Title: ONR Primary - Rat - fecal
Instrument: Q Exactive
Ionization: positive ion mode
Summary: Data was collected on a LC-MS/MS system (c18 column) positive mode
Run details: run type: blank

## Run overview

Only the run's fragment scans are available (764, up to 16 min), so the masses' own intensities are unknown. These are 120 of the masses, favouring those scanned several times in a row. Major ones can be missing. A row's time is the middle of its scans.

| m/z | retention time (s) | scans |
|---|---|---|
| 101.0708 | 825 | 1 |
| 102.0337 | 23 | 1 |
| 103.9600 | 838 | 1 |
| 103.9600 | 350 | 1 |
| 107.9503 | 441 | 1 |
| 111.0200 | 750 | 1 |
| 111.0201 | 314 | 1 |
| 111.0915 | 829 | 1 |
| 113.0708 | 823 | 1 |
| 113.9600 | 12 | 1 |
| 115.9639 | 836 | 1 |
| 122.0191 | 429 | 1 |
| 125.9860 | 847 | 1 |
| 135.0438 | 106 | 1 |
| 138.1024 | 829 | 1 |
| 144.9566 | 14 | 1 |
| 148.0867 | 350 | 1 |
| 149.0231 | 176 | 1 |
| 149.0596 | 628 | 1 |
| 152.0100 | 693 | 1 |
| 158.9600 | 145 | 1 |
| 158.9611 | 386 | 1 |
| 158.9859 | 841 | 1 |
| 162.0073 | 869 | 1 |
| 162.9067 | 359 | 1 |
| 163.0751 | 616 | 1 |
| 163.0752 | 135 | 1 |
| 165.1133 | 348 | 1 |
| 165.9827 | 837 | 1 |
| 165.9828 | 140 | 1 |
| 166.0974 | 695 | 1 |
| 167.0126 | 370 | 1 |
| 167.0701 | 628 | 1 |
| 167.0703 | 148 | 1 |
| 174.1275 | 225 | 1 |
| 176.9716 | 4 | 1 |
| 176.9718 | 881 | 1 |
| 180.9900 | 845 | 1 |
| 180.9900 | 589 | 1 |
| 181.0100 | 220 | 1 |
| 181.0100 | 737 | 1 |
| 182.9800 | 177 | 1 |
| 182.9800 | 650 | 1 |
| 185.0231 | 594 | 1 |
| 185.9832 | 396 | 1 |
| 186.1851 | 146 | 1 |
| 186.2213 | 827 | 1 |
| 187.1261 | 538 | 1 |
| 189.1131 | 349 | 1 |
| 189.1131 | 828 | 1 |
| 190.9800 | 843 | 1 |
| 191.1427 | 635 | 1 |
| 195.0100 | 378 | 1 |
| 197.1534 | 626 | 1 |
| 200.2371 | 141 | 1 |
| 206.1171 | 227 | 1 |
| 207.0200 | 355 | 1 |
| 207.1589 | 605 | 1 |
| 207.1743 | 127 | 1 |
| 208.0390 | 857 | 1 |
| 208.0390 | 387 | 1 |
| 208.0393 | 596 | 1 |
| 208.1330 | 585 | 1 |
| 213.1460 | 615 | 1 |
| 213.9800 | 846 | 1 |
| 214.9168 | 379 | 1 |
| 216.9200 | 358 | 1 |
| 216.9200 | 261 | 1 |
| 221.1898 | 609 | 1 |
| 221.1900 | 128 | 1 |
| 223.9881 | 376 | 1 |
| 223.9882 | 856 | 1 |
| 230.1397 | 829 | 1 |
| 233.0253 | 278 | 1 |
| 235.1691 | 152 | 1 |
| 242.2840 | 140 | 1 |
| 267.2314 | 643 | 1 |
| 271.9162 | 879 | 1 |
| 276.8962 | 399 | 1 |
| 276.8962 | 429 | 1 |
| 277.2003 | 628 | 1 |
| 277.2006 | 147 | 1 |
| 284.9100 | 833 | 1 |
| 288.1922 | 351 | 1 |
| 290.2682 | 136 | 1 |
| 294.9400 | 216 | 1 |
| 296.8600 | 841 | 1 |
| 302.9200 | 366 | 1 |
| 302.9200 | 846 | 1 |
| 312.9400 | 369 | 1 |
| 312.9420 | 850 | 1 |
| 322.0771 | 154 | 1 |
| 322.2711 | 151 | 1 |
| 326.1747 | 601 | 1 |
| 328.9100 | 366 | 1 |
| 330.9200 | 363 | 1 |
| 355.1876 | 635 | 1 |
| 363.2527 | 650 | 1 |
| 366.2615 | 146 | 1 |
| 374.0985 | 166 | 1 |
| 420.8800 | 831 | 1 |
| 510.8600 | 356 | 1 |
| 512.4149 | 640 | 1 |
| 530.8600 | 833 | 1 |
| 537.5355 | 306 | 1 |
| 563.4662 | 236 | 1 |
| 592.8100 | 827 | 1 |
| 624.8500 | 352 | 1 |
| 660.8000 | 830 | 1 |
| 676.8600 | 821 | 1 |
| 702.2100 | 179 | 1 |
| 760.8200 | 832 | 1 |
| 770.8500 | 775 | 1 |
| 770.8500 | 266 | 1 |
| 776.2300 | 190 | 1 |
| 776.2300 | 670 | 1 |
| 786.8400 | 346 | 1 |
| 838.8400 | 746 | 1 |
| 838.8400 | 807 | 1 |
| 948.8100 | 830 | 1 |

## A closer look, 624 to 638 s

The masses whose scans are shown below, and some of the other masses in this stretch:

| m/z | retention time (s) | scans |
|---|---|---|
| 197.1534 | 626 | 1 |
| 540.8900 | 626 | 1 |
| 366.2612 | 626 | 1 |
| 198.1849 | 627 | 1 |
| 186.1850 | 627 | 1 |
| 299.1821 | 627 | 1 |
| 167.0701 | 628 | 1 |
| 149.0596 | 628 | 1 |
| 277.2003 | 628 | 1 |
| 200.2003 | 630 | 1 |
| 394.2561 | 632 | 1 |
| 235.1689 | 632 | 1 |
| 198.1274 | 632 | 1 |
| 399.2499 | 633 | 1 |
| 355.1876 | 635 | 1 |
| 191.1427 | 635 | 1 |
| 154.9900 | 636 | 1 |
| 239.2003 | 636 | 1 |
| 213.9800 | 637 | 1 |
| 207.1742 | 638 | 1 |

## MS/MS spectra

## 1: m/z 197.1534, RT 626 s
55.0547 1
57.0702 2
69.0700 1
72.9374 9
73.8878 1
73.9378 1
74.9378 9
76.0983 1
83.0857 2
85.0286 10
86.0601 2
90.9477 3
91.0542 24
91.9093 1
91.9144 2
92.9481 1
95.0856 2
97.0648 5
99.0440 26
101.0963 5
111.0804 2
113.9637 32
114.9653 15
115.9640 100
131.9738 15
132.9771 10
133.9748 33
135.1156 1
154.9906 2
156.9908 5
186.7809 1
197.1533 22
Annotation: Ion formula probably C12H21O2+. Much of the strong signal is not assigned to this ion.

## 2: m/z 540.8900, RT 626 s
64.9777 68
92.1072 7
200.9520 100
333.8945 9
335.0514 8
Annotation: Likely inorganic or metal-containing ion.

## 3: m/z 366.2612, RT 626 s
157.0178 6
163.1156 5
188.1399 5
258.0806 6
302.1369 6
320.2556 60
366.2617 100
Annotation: Ion formula probably C19H37NNaO4+.
Peak assignments:
- 320.2556: C18H35NNaO2+ (loss of CH2O2)
- 366.2617: C19H37NNaO4+ precursor

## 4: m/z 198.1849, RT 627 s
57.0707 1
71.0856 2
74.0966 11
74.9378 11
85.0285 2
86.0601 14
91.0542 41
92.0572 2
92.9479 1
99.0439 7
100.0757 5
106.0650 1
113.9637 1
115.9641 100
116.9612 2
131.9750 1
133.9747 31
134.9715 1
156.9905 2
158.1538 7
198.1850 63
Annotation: Ion formula probably C12H24NO+. Much of the strong signal is not assigned to this ion.

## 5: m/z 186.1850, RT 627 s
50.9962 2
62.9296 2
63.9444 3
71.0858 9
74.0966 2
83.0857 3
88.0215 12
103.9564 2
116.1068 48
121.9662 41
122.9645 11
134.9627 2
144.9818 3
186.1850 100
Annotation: Likely formula C11H23NO ([M+H]+, ion C11H24NO+).

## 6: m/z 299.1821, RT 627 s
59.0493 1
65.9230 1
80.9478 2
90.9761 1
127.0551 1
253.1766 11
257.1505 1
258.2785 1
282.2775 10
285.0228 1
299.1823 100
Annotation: Composition C14H28NaO5+; not identified further. Another ion of the same compound would help confirm this.

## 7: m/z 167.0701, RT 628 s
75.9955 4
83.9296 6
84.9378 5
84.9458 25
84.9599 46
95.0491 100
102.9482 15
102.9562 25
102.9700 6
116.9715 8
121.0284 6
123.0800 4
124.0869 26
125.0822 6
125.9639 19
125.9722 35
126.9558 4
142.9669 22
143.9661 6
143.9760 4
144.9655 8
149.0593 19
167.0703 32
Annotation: [M+H]+ of C9H10O3; a weak lead is 4-ethoxybenzoic acid, CCOc1ccc(C(=O)O)cc1 or something close to it. Much of the strong signal is not assigned to this ion.

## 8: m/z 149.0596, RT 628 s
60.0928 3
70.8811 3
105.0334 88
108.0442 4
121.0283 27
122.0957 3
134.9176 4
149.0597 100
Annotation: Appears at about the same time as scan 7, and together they fit one molecule, C9H10O3, as [M+H]+ there and [M+H-H2O]+ here. That would make the ion C9H9O2+.
Candidates for C9H8O2 [M+H]+, with the chance of each:
- 0.41 Vinyl benzoate, C=COC(=O)c1ccccc1
- 0.06 2H-1,5-benzodioxepine, C1=COc2ccccc2OC1
- 0.53 other
Peak assignments:
- 105.0334: C7H5O+ (loss of C2H4O)
- 121.0283: C7H5O2+ (loss of C2H4)
- 149.0597: C9H9O2+ precursor

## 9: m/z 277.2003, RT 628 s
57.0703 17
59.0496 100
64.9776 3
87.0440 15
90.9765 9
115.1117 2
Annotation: Likely formula C14H28O5 ([M+H]+, ion C14H29O5+).
Peak assignments:
- 57.0703: C4H9+
- 59.0496: C3H7O+
- 87.0440: C4H7O2+

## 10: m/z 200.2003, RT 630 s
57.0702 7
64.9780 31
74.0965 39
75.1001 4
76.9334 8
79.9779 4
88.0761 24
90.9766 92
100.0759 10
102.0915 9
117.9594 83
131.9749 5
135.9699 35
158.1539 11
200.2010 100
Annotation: Likely formula C12H25NO ([M+H]+, ion C12H26NO+). Much of the strong signal is not assigned to this ion.

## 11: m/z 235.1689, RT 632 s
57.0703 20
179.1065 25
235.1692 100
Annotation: [M+H]+ of C15H22O2; a weak lead is 3,5-Ditert-butyl-4-hydroxybenzaldehyde, CC(C)(C)c1cc(C=O)cc(C(C)(C)C)c1O or something close to it.
Candidates for C15H22O2 [M+H]+, with the chance of each:
- 0.44 3,5-Ditert-butyl-4-hydroxybenzaldehyde, CC(C)(C)c1cc(C=O)cc(C(C)(C)C)c1O
- 0.06 3,5-Di-tert-butylsalicylaldehyde, CC(C)(C)c1cc(C=O)c(O)c(C(C)(C)C)c1
- 0.50 other
Peak assignments:
- 57.0703: C4H9+
- 179.1065: C11H15O2+ (loss of C4H8)
- 235.1692: C15H23O2+ precursor

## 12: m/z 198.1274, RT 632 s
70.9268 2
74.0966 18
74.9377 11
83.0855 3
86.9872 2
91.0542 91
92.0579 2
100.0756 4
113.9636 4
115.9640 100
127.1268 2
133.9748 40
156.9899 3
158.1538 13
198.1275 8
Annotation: Composition C14H16N+; not identified further. Much of the strong signal is not assigned to this ion.

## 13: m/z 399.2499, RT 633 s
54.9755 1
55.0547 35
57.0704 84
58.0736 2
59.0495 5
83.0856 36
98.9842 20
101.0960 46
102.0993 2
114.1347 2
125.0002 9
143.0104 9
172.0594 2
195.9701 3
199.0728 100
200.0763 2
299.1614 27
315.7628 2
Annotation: Tri(butoxyethyl)phosphate, CCCCOCCOP(=O)(OCCOCCCC)OCCOCCCC or a close isomer (C18H39O7P, [M+H]+). Class: Organic phosphoric acids and derivatives.
Candidates for C18H39O7P [M+H]+, with the chance of each:
- 0.48 Tri(butoxyethyl)phosphate, CCCCOCCOP(=O)(OCCOCCCC)OCCOCCCC
- 0.52 other
Peak assignments:
- 55.0547: C4H7+
- 57.0704: C4H9+
- 59.0495: C3H7O+
- 83.0856: C6H11+
- 98.9842: H4O4P+
- 101.0960: C6H13O+
- 125.0002: C2H6O4P+
- 143.0104: C2H8O5P+
- 199.0728: C6H16O5P+
- 299.1614: C12H28O6P+

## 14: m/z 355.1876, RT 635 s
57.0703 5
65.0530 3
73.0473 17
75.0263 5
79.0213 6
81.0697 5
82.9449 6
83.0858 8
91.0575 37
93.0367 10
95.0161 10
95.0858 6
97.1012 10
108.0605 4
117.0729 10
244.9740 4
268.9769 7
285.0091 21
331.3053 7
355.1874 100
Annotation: Ion formula probably C20H28NaO4+.

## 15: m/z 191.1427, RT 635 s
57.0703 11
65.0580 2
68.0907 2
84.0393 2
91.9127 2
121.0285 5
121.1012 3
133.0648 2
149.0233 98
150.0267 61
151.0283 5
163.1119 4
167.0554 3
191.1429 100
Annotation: Ion formula probably C13H19O+. The call may need more than this one scan. Much of the strong signal is not assigned to this ion.

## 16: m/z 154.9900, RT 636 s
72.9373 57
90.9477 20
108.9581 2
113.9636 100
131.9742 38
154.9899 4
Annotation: Likely inorganic or metal-containing ion.

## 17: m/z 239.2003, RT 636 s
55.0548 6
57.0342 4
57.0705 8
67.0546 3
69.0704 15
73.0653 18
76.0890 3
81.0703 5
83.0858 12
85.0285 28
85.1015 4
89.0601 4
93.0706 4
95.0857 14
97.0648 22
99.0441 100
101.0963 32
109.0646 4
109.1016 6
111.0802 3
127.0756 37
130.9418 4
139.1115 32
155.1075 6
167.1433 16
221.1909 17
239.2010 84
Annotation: Composition C15H27O2+; not identified further.
Peak assignments:
- 55.0548: C4H7+
- 57.0705: C4H9+
- 69.0704: C5H9+
- 73.0653: C4H9O+
- 81.0703: C6H9+
- 83.0858: C6H11+
- 85.0285: C4H5O2+
- 95.0857: C7H11+
- 97.0648: C6H9O+
- 99.0441: C5H7O2+
- 101.0963: C6H13O+
- 109.1016: C8H13+
- 127.0756: C7H11O2+
- 139.1115: C9H15O+
- 155.1075: C9H15O2+ (loss of C6H12)
- 167.1433: C11H19O+ (loss of C4H8O)
- 221.1909: C15H25O+ (loss of H2O)
- 239.2010: C15H27O2+ precursor

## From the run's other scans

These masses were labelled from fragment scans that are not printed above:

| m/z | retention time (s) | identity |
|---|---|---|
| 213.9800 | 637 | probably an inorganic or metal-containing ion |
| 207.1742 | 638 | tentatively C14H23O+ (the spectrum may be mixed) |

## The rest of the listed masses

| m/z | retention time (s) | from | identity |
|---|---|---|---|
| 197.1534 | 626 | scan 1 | tentatively C12H21O2+ (the spectrum may be mixed) |
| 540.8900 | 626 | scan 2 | probably an inorganic or metal-containing ion |
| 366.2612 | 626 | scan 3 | tentatively C19H37NNaO4+ |
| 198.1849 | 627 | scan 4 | tentatively C12H24NO+ (the spectrum may be mixed) |
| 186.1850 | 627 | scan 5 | probably C11H23NO [M+H]+ |
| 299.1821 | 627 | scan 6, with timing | probably [M+Na]+ of the molecule that gives 277.2003 (C14H28O5) |
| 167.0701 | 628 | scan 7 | tentatively 4-ethoxybenzoic acid or an isomer, C9H10O3 [M+H]+ (the spectrum may be mixed) |
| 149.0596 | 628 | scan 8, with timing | probably [M+H-H2O]+ of the molecule that gives 167.0701 (tentatively 4-ethoxybenzoic acid or an isomer) |
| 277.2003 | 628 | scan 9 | probably C14H28O5 [M+H]+ |
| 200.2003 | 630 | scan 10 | probably C12H25NO [M+H]+ (the spectrum may be mixed) |
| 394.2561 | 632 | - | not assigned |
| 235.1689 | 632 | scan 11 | tentatively 3,5-Ditert-butyl-4-hydroxybenzaldehyde or an isomer, C15H22O2 [M+H]+, usually a lab contaminant |
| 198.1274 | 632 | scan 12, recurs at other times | probably C14H16N+ (the spectrum may be mixed) (perhaps background, or a peak's tail) |
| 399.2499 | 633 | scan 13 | Tri(butoxyethyl)phosphate or an isomer, C18H39O7P [M+H]+, usually a lab contaminant |
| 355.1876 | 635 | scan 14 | tentatively C20H28NaO4+ |
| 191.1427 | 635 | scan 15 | tentatively C13H19O+ (the spectrum may be mixed) |
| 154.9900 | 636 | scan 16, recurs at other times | probably an inorganic or metal-containing ion (perhaps background, or a peak's tail) |
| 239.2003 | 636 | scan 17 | C15H27O2+ |

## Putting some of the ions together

- At 628 s, 2 masses probably come from one molecule, tentatively 4-ethoxybenzoic acid or an isomer (C9H10O3): 167.0701 [M+H]+ and 149.0596 [M+H-H2O]+.
- At 628 s, 2 masses probably come from one molecule, C14H28O5: 277.2003 [M+H]+ and 299.1821 [M+Na]+.